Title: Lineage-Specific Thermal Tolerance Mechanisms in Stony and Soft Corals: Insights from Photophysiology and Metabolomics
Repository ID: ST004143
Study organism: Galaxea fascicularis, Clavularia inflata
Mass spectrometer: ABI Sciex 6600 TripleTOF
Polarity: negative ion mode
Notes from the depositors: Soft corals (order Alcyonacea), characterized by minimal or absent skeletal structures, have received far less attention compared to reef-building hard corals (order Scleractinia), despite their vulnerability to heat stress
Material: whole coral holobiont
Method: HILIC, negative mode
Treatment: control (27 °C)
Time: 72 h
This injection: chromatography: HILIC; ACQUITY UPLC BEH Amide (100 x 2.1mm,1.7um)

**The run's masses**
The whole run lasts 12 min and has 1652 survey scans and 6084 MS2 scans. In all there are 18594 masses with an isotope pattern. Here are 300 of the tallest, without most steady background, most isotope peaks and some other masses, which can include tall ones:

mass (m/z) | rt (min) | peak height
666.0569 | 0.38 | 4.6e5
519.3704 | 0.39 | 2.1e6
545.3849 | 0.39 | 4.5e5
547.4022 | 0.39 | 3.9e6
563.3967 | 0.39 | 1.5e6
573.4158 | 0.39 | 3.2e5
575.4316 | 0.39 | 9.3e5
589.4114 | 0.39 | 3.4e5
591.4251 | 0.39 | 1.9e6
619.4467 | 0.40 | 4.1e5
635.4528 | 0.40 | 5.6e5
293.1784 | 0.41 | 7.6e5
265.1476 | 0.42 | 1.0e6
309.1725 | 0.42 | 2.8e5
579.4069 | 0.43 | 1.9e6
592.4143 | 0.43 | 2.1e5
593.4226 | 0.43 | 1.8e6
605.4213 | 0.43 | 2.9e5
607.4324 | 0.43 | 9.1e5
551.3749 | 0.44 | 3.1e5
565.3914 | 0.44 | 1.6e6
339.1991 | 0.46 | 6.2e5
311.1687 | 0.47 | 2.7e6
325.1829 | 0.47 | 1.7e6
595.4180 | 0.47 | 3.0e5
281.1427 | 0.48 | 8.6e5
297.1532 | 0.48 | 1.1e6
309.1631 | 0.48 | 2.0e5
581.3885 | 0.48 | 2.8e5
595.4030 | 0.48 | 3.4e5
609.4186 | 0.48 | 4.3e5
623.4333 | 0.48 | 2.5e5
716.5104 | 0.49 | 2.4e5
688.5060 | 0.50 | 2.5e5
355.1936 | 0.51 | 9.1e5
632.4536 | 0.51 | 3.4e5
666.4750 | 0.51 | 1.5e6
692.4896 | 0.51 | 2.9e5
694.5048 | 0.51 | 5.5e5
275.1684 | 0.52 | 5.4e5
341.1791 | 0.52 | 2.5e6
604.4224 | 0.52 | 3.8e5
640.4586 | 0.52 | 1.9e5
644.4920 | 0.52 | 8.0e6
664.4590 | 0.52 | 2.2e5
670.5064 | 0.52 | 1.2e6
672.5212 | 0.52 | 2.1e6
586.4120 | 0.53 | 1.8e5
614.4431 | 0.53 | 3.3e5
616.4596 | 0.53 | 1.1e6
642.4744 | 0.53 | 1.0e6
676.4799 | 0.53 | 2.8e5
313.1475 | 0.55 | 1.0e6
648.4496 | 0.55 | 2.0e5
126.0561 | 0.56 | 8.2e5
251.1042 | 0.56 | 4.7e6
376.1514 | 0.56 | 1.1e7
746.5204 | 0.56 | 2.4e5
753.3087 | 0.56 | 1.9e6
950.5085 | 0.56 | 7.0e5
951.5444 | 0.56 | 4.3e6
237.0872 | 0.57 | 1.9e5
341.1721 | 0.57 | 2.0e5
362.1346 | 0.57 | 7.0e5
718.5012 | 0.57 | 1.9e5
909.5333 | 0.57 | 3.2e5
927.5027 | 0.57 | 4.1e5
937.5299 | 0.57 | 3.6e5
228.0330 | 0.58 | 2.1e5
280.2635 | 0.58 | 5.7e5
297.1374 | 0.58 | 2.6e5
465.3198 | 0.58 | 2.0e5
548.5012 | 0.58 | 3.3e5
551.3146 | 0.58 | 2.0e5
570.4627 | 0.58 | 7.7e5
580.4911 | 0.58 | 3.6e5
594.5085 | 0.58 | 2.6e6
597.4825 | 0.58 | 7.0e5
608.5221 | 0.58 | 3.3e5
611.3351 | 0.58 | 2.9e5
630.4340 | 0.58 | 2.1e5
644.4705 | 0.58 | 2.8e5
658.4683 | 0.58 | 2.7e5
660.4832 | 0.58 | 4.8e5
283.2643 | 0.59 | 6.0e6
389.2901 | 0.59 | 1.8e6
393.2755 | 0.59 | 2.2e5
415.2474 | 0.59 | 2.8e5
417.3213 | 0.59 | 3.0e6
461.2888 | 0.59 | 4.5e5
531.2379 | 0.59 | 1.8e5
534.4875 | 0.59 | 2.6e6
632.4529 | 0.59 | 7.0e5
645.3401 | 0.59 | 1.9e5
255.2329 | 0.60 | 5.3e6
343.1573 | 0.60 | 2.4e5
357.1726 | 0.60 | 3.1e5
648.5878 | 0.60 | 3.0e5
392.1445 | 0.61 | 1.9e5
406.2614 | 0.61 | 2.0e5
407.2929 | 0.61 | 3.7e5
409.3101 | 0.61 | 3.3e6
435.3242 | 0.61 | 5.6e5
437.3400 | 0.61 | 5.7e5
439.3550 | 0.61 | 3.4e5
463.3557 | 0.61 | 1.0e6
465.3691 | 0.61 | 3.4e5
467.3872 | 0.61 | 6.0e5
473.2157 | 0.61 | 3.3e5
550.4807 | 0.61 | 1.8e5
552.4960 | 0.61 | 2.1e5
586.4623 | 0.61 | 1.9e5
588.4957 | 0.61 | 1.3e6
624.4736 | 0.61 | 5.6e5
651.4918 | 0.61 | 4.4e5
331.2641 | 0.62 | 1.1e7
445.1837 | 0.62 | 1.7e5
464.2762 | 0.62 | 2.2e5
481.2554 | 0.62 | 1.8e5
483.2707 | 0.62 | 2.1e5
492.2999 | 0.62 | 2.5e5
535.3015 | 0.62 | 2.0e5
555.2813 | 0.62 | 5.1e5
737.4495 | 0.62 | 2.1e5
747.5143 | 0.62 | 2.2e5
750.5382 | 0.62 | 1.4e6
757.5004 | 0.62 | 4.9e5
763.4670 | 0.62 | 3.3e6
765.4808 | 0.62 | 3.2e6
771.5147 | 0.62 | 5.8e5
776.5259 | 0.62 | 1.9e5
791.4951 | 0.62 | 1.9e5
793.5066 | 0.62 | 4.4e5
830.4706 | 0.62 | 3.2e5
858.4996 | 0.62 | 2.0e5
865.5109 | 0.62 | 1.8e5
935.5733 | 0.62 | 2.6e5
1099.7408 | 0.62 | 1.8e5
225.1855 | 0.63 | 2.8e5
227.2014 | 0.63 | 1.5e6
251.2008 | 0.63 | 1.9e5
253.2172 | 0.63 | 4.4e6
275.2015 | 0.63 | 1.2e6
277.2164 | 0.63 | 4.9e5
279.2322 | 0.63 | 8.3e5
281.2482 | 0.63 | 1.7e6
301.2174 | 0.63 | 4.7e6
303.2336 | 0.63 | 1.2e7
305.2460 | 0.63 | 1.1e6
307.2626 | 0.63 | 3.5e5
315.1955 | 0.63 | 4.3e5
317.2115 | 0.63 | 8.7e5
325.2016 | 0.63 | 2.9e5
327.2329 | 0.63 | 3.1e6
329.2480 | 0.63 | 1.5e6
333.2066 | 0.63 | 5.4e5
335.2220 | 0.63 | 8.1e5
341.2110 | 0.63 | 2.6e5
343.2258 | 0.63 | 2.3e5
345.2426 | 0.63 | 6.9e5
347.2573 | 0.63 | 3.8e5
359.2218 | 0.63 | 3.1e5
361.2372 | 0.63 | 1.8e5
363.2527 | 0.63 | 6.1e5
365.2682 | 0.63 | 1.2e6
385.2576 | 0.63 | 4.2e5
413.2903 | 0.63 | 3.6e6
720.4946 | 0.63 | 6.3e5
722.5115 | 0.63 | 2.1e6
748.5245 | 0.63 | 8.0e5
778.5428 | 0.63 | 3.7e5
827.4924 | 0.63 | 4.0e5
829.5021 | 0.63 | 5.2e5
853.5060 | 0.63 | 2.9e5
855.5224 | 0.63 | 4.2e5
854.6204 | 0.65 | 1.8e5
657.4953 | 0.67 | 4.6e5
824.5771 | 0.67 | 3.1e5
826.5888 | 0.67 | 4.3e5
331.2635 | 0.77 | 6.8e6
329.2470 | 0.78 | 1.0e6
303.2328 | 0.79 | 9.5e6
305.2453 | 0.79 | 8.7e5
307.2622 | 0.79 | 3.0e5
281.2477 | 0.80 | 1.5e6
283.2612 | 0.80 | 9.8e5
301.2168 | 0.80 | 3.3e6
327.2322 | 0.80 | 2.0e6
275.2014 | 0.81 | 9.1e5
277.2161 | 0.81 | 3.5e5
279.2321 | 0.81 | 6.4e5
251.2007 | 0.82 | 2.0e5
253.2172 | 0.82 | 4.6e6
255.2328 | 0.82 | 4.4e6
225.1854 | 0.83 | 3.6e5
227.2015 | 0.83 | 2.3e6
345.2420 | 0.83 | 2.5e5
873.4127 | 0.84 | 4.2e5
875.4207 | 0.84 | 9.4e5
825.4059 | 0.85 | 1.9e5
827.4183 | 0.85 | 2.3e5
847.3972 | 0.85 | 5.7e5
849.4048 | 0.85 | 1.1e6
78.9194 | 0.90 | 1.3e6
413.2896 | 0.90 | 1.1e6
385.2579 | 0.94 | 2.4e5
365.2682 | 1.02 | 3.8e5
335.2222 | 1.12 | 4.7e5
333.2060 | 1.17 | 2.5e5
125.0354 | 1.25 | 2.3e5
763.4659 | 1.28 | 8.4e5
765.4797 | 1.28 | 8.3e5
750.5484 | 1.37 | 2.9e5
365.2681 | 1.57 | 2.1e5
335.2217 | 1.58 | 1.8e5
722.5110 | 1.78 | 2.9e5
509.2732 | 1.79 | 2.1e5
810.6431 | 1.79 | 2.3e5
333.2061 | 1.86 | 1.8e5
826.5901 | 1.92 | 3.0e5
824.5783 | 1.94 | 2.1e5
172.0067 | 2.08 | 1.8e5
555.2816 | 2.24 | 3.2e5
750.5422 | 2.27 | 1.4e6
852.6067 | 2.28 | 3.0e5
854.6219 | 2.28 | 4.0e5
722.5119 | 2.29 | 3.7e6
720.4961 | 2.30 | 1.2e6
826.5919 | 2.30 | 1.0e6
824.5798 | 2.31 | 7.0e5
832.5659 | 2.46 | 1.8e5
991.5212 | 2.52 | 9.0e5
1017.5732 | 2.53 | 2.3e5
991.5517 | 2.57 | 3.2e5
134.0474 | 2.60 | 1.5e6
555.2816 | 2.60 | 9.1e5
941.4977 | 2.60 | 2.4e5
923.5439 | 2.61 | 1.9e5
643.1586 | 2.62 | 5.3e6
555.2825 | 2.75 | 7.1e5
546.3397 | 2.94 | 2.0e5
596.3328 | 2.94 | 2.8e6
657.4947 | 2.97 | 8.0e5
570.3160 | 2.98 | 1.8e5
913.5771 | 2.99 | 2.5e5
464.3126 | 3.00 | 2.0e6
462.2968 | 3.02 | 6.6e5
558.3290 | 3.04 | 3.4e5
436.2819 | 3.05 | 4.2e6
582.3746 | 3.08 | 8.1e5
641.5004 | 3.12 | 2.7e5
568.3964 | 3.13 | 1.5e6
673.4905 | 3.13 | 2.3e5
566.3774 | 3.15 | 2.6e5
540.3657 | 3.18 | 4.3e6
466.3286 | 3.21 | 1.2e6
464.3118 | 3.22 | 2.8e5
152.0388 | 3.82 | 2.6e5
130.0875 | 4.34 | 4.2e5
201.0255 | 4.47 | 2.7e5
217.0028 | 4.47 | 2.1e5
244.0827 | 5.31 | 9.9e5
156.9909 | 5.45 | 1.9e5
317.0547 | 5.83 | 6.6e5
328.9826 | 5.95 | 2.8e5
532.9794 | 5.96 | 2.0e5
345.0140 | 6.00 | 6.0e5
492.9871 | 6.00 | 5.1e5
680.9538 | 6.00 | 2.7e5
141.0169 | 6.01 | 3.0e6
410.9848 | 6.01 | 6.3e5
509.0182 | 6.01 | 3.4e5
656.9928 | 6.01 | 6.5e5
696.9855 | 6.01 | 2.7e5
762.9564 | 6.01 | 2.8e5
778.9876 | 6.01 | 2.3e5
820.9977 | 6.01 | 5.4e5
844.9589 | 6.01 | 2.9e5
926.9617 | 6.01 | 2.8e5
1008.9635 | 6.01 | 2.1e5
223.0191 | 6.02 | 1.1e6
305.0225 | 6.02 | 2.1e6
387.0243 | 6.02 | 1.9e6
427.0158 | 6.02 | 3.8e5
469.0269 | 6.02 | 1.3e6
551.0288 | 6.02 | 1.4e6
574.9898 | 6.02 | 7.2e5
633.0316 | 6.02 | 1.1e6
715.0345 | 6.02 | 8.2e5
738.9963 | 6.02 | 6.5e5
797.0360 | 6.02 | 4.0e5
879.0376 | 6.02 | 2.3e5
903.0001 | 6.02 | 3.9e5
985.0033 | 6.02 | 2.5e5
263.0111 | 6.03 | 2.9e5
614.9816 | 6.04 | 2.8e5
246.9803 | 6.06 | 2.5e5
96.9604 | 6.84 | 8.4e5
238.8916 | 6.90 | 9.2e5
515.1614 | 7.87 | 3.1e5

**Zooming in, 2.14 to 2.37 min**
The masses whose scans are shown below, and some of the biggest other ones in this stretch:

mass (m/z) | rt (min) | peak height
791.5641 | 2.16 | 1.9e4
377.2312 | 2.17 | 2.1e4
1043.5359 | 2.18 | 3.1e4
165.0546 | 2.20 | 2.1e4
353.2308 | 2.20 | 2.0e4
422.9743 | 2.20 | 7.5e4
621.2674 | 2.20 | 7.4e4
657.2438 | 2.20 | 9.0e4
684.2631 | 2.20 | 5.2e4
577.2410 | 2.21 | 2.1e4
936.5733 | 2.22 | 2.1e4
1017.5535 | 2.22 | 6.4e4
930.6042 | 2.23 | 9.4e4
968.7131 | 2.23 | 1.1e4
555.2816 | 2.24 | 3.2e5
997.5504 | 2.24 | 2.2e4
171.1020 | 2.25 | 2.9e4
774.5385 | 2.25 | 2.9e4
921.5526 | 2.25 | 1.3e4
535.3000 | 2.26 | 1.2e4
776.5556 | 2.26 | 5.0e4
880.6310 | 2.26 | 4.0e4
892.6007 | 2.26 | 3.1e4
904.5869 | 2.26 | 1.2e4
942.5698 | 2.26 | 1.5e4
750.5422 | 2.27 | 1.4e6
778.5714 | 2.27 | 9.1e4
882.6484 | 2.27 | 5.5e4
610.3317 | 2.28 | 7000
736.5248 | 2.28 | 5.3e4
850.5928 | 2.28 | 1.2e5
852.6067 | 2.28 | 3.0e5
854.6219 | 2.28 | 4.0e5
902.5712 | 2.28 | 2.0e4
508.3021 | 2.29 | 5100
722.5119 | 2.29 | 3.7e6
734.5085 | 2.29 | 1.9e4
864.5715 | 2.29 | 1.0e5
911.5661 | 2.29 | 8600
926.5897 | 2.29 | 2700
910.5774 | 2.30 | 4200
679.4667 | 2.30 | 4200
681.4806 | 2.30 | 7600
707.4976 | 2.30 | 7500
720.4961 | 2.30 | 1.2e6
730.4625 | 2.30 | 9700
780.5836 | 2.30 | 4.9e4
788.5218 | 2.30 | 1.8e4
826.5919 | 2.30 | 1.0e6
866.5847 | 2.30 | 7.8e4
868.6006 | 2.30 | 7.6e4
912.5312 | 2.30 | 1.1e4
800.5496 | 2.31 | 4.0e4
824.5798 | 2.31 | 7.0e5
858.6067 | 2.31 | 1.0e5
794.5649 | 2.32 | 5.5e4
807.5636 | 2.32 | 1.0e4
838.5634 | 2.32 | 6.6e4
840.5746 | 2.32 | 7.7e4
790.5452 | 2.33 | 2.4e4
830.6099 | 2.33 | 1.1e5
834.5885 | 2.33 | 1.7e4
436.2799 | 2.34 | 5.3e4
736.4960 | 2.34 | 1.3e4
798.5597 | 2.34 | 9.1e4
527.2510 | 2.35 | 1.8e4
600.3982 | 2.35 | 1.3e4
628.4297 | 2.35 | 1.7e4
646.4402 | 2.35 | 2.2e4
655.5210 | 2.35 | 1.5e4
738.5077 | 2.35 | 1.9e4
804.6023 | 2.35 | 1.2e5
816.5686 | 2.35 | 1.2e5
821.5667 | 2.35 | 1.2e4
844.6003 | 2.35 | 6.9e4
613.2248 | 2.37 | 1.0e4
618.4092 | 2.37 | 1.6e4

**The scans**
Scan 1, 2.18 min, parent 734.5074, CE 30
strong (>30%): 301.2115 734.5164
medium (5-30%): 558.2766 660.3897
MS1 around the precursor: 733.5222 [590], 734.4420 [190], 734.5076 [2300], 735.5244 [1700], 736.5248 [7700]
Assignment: Best ion formula, uncertain: C42H73NO7P-. A better scan would help confirm this.

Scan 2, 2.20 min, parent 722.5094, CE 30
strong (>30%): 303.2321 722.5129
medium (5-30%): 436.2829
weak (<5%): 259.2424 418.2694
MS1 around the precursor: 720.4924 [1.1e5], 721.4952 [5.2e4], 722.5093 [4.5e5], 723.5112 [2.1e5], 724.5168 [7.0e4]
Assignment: Likely formula C41H74NO7P ([M-H]-, ion C41H73NO7P-). (p = 0.99).
Peaks:
- m/z 303.2321 C20H31O2-
- m/z 436.2829 C21H43NO6P-
- m/z 722.5129 C41H73NO7P- (precursor)

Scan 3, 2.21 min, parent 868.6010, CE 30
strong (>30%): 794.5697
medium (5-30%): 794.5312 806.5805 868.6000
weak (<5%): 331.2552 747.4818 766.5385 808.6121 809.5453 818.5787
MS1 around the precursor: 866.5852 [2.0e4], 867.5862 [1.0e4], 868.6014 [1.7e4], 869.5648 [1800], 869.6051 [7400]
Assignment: Best ion formula, uncertain: C48H87NO10P-. (p = 0.82).
Peaks:
- m/z 794.5312 C44H77NO9P- (C4H10O lost)
- m/z 794.5697 C45H81NO8P- (C3H6O2 lost)
- m/z 868.6000 C48H87NO10P- (precursor)

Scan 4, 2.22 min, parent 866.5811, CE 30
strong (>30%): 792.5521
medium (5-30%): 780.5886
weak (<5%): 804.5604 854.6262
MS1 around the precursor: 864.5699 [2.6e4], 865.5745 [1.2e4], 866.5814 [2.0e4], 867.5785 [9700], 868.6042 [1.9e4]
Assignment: Probably PC 38:6, C46H80NO8P, as [M+CH3COO]-. The selected precursor is its M+2 isotope peak. (p = 0.74)

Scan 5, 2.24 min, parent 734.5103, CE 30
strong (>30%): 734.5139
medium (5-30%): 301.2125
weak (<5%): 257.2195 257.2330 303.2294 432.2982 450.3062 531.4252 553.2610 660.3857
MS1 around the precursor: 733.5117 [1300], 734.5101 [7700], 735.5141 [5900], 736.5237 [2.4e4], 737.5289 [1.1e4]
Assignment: Best ion formula, uncertain: C42H73NO7P-. A better scan would help confirm this.

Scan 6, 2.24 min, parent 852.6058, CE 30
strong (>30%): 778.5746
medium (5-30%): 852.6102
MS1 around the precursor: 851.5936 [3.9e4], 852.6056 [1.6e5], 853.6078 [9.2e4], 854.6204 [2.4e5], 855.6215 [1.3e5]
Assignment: Probably PC O-38:5, C46H84NO7P, as [M+CH3COO]-. (p = 0.78).
Peaks:
- m/z 778.5746 C45H81NO7P- (C3H6O2 lost)
- m/z 852.6102 C48H87NO9P- (precursor)

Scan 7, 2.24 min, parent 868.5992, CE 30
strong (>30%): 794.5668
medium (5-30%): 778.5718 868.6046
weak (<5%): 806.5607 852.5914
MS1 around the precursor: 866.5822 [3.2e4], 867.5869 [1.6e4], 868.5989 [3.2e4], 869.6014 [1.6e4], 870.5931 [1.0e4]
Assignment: Best ion formula, uncertain: C48H87NO10P-. (p = 0.82).
Peaks:
- m/z 778.5718 C45H81NO7P- (C3H6O3 lost)
- m/z 794.5668 C45H81NO8P- (C3H6O2 lost)
- m/z 868.6046 C48H87NO10P- (precursor)

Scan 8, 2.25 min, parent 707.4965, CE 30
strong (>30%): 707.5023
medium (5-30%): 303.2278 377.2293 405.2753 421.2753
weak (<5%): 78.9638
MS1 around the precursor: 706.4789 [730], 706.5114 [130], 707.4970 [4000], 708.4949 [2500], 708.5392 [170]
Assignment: Best ion formula, uncertain: C41H72O7P-.

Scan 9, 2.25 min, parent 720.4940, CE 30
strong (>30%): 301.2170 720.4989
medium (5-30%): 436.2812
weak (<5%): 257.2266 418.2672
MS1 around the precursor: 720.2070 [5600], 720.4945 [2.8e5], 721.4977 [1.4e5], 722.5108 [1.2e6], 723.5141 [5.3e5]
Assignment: Tentatively the lipid PE O-36:6 (C41H72NO7P, [M-H]-). (p = 0.52).
Peaks:
- m/z 257.2266 C19H29-
- m/z 301.2170 C20H29O2-
- m/z 436.2812 C21H43NO6P-
- m/z 720.4989 C41H71NO7P- (precursor)

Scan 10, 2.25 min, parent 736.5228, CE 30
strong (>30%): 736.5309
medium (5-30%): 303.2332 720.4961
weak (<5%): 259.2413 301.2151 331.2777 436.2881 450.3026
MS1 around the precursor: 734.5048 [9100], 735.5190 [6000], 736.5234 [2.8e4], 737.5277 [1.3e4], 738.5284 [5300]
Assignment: Likely formula C42H76NO7P ([M-H]-, ion C42H75NO7P-). A better scan would help confirm this. (p = 0.90).
Peaks:
- m/z 301.2151 C20H29O2-
- m/z 303.2332 C20H31O2-
- m/z 720.4961 C41H71NO7P- (CH4 lost)
- m/z 736.5309 C42H75NO7P- (precursor)

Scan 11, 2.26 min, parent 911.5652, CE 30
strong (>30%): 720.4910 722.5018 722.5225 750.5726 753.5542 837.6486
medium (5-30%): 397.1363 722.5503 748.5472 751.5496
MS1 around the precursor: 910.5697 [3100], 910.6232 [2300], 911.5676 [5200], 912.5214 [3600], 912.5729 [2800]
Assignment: Best ion formula, uncertain: C49H84O13P-. (p = 0.56).
Peaks:
- m/z 722.5018 C41H70O10-•
- m/z 748.5472 C44H76O9-•

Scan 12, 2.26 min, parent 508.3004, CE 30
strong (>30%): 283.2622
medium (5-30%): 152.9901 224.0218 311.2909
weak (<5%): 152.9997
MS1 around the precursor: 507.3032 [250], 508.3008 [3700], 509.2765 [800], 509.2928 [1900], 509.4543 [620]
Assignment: Composition C24H47NO8P-; not identified further. (p = 0.95). Class: Glycerophospholipids. A better scan would help confirm this.
Peaks:
- m/z 283.2622 C18H35O2-

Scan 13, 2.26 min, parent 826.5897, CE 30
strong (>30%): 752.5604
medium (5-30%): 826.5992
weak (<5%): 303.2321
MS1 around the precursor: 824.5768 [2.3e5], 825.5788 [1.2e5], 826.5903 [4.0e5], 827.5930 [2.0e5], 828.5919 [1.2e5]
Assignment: Composition C46H85NO9P-; not identified further. (p = 0.99).
Peaks:
- m/z 303.2321 C20H31O2-
- m/z 752.5604 C43H79NO7P- (C3H6O2 lost)
- m/z 826.5992 C46H85NO9P- (precursor)

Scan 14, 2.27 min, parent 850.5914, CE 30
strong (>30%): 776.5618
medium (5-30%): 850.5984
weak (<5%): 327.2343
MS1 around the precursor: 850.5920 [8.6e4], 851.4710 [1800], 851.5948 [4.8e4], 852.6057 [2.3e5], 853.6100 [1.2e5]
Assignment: Probably PC O-38:6, C46H82NO7P, as [M+CH3COO]-. (p = 0.85)

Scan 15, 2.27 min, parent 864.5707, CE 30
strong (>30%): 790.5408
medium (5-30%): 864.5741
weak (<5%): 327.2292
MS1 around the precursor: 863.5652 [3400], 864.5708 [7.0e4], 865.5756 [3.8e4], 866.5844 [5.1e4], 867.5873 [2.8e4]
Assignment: Best ion formula, uncertain: C46H84NNaO10P-. This ion alone may not settle the call. (p = 0.86)

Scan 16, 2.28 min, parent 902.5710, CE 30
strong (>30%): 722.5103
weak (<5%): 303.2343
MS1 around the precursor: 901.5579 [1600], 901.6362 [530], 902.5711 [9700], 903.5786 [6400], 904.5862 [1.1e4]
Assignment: Best ion formula, uncertain: C47H85NO13P-. A better scan would help confirm this. (p = 0.81).
Peaks:
- m/z 722.5103 C41H73NO7P-

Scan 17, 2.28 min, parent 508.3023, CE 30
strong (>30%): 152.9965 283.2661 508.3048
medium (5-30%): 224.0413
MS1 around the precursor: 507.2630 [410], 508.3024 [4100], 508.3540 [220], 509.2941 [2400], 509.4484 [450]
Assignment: Composition C24H47NO8P-; not identified further. (p = 0.97).
Peaks:
- m/z 152.9965 C3H6O5P-
- m/z 283.2661 C18H35O2-
- m/z 508.3048 C24H47NO8P- (precursor)

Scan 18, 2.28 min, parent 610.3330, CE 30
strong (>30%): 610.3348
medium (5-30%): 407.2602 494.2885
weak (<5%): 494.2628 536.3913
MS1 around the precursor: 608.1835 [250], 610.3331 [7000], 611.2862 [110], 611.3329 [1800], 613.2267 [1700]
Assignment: Best ion formula, uncertain: C28H53NO11P-.

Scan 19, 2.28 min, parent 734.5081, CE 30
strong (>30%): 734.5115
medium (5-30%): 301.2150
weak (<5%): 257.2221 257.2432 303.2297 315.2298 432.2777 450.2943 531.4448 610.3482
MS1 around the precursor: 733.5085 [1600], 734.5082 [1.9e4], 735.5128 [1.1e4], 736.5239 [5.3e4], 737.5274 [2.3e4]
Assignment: Best ion formula, uncertain: C42H73NO7P-.
Peaks:
- m/z 301.2150 C20H29O2-
- m/z 734.5115 C42H73NO7P- (precursor)

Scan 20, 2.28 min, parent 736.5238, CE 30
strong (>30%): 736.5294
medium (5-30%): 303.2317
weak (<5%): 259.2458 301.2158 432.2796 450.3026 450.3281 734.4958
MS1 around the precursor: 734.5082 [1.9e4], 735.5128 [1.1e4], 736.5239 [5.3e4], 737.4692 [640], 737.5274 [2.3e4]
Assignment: Best ion formula, uncertain: C42H75NO7P-.
Peaks:
- m/z 301.2158 C20H29O2-
- m/z 303.2317 C20H31O2-
- m/z 736.5294 C42H75NO7P- (precursor)

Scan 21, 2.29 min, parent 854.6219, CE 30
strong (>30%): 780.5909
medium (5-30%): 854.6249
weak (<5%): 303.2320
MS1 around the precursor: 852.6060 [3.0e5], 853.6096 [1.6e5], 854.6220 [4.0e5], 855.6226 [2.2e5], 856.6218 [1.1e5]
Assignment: Likely formula C46H86NO7P ([M+CH3COO]-, ion C48H89NO9P-). (p = 0.84).
Peaks:
- m/z 780.5909 C45H83NO7P- (C3H6O2 lost)
- m/z 854.6249 C48H89NO9P- (precursor)

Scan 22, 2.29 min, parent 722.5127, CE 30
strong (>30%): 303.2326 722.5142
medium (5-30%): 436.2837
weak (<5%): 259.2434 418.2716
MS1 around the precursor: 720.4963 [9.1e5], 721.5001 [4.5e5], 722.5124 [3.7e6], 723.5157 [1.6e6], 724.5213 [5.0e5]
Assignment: Likely formula C41H74NO7P ([M-H]-, ion C41H73NO7P-). (p = 0.99). Class: Glycerophospholipids.
Peaks:
- m/z 303.2326 C20H31O2-
- m/z 436.2837 C21H43NO6P-
- m/z 722.5142 C41H73NO7P- (precursor)

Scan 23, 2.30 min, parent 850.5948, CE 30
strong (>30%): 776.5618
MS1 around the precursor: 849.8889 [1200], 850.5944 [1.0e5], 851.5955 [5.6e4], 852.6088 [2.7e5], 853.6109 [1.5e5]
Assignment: Probably PC O-38:6, C46H82NO7P, as [M+CH3COO]-. A better scan would help confirm this. (p = 0.84)

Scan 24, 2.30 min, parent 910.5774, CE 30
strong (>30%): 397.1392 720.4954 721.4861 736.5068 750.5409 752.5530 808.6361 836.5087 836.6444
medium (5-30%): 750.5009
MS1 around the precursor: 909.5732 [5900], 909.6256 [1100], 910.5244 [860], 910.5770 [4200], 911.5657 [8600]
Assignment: Best ion formula, uncertain: C49H85NO12P-. This ion alone may not settle the call. (p = 0.88).
Peaks:
- m/z 397.1392 C19H26O7P-
- m/z 720.4954 C41H71NO7P-
- m/z 736.5068 C42H73O8P-•
- m/z 836.5087 C45H75NO11P- (C4H10O lost)

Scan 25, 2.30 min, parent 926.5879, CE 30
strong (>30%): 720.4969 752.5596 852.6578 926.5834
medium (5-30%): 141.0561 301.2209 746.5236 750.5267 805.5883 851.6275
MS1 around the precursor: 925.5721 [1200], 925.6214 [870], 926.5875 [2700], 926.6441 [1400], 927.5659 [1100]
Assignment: Best ion formula, uncertain: C53H85NO10P-. (p = 0.53).
Peaks:
- m/z 141.0561 C7H9O3-
- m/z 720.4969 C41H71NO7P-
- m/z 926.5834 C53H85NO10P- (precursor)

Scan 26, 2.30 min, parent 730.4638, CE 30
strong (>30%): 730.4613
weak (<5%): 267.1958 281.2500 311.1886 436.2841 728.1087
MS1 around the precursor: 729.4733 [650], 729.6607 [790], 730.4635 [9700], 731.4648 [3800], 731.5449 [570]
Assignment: Best ion formula, uncertain: C38H69NO10P-. (p = 0.50).
Peaks:
- m/z 267.1958 C16H27O3-
- m/z 281.2500 C18H33O2-
- m/z 436.2841 C21H43NO6P-
- m/z 730.4613 C38H69NO10P- (precursor)

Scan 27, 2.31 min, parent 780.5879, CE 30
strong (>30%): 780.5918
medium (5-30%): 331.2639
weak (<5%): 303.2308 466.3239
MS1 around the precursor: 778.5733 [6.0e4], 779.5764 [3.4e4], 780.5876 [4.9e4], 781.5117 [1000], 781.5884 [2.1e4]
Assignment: Tentatively the lipid PE O-40:4 (C45H84NO7P, [M-H]-). (p = 0.54).
Peaks:
- m/z 303.2308 C20H31O2-
- m/z 331.2639 C22H35O2-
- m/z 466.3239 C27H47O4P-•
- m/z 780.5918 C45H83NO7P- (precursor)

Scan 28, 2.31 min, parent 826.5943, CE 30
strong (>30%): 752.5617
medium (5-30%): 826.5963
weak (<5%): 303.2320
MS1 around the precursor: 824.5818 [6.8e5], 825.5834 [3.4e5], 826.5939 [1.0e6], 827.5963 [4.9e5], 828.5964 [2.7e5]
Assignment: Elutes with scan 27, and the two masses fit one molecule, C45H84NO7P, as [M-H]- there and [M+HCOO]- here. The ion is then C46H85NO9P-.
Peaks:
- m/z 303.2320 C20H31O2-
- m/z 752.5617 C43H79NO7P- (C3H6O2 lost)
- m/z 826.5963 C46H85NO9P- (precursor)

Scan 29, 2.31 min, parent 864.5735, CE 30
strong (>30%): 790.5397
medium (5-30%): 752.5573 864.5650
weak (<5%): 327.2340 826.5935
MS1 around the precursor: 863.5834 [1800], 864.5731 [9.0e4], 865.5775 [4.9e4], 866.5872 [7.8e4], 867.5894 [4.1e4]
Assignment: Probably PC 38:6, C46H80NO8P, as [M+CH3COO]-. (p = 0.72).
Peaks:
- m/z 752.5573 C43H79NO7P-
- m/z 790.5397 C45H77NO8P- (C3H6O2 lost)
- m/z 864.5650 C48H83NO10P- (precursor)

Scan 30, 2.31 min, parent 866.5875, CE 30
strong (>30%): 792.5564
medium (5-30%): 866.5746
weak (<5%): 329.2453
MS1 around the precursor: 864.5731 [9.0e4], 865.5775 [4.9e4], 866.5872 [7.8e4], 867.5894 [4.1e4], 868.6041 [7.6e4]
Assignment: Composition C46H86NNaO10P-; not identified further. This ion alone may not settle the call. (p = 0.95)

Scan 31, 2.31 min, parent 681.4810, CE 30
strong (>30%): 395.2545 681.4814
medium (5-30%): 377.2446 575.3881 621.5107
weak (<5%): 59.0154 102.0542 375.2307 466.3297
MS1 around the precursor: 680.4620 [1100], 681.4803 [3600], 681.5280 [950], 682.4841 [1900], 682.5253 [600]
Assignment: Tentatively the lipid PA O-36:4 (C39H71O7P, [M-H]-). (p = 0.57).
Peaks:
- m/z 375.2307 C19H36O5P-
- m/z 377.2446 C19H38O5P-
- m/z 395.2545 C19H40O6P-
- m/z 681.4814 C39H70O7P- (precursor)

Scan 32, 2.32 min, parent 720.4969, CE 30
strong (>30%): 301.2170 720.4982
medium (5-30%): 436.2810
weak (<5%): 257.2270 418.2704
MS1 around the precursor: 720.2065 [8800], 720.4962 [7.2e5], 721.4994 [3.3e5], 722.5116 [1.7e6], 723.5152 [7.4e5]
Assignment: Tentatively the lipid PE O-36:6 (C41H72NO7P, [M-H]-). (p = 0.52).
Peaks:
- m/z 257.2270 C19H29-
- m/z 301.2170 C20H29O2-
- m/z 418.2704 C21H41NO5P-
- m/z 436.2810 C21H43NO6P-
- m/z 720.4982 C41H71NO7P- (precursor)

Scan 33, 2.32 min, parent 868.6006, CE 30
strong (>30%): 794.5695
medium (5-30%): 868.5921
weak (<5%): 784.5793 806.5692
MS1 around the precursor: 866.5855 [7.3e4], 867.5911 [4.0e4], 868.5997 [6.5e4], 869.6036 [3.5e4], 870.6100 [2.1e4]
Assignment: Best ion formula, uncertain: C48H87NO10P-. (p = 0.82).
Peaks:
- m/z 794.5695 C45H81NO8P- (C3H6O2 lost)

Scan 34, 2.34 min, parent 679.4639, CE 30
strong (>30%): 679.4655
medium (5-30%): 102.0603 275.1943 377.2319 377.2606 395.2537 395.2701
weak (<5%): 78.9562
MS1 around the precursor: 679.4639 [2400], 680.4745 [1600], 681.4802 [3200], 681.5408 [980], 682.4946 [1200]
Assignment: Candidate ion formulas, none certain: C39H68O7P-, score 0.26.

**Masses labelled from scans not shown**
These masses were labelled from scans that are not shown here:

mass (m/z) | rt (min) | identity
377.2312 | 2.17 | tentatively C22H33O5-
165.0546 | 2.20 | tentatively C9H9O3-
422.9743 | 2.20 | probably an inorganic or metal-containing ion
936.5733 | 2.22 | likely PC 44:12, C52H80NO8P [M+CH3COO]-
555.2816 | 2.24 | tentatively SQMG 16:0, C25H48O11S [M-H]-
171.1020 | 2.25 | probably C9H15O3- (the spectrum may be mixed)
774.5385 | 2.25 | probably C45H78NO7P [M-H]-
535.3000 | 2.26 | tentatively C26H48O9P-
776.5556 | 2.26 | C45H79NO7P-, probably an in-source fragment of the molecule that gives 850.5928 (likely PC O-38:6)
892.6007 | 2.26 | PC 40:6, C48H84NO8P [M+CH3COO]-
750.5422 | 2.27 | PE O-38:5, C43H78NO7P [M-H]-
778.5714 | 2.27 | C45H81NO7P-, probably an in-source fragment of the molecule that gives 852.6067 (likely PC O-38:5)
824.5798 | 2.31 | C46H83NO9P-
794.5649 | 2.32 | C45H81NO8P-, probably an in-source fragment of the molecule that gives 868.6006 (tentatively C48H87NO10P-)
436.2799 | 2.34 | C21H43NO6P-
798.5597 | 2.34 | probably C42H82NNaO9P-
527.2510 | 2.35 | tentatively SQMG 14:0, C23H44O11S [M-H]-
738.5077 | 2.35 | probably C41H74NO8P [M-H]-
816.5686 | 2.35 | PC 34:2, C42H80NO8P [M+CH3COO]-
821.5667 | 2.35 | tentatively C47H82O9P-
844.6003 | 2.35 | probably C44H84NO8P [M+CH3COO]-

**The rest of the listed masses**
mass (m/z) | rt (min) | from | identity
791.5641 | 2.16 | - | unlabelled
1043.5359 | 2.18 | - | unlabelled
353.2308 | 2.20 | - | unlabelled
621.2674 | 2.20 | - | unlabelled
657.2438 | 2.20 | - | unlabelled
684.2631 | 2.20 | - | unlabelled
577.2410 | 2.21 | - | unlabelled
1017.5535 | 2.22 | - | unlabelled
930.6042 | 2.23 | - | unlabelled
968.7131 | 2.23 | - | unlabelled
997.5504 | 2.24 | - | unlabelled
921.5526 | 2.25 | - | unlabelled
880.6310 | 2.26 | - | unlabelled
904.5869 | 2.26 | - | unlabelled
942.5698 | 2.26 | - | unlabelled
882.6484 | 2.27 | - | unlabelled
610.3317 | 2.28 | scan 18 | tentatively C28H53NO11P-
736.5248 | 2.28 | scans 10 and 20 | probably C42H76NO7P [M-H]-
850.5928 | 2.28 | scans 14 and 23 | likely PC O-38:6, C46H82NO7P [M+CH3COO]-
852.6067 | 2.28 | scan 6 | likely PC O-38:5, C46H84NO7P [M+CH3COO]-
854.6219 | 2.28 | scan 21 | probably C46H86NO7P [M+CH3COO]-
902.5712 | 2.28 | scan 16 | tentatively C47H85NO13P-
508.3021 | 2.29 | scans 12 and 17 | probably C24H47NO8P-
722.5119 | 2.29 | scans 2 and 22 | probably C41H74NO7P [M-H]-
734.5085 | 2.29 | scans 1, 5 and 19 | tentatively C42H73NO7P-
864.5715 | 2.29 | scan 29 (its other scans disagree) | likely PC 38:6, C46H80NO8P [M+CH3COO]-
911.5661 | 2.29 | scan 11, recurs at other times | tentatively C49H84O13P- (perhaps background, or a peak's tail)
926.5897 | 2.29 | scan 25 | tentatively C53H85NO10P-
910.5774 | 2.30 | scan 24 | tentatively C49H85NO12P-
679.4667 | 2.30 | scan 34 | unlabelled
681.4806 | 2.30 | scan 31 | tentatively PA O-36:4, C39H71O7P [M-H]-
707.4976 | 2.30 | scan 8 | tentatively C41H72O7P-
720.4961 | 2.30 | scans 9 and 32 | tentatively PE O-36:6, C41H72NO7P [M-H]-
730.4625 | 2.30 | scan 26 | tentatively C38H69NO10P-
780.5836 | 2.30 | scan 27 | tentatively PE O-40:4, C45H84NO7P [M-H]-
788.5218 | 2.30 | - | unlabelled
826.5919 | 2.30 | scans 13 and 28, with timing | probably [M+HCOO]- of the molecule that gives 780.5836 (tentatively PE O-40:4)
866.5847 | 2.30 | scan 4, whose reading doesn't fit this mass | unlabelled
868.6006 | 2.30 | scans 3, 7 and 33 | tentatively C48H87NO10P-
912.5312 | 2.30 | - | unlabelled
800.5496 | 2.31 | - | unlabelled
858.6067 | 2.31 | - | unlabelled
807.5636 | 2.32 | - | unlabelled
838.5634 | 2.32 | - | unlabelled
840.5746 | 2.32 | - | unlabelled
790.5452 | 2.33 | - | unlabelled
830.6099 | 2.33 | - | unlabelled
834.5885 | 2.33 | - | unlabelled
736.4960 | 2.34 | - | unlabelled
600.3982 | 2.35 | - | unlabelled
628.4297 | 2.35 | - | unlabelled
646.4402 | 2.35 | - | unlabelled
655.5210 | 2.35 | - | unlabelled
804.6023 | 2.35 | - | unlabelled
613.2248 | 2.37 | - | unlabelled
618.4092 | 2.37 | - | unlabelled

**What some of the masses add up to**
- At 2.28 min, 2 masses probably come from one molecule, likely PC O-38:5 (C46H84NO7P): 852.6067 [M+CH3COO]- and 778.5714 fragment.
- At 2.28 min, 2 masses probably come from one molecule, likely PC O-38:6 (C46H82NO7P): 850.5928 [M+CH3COO]- and 776.5556 fragment.
- At 2.30 min, 2 masses probably come from one molecule, tentatively PE O-40:4 (C45H84NO7P): 780.5836 [M-H]- and 826.5919 [M+HCOO]-.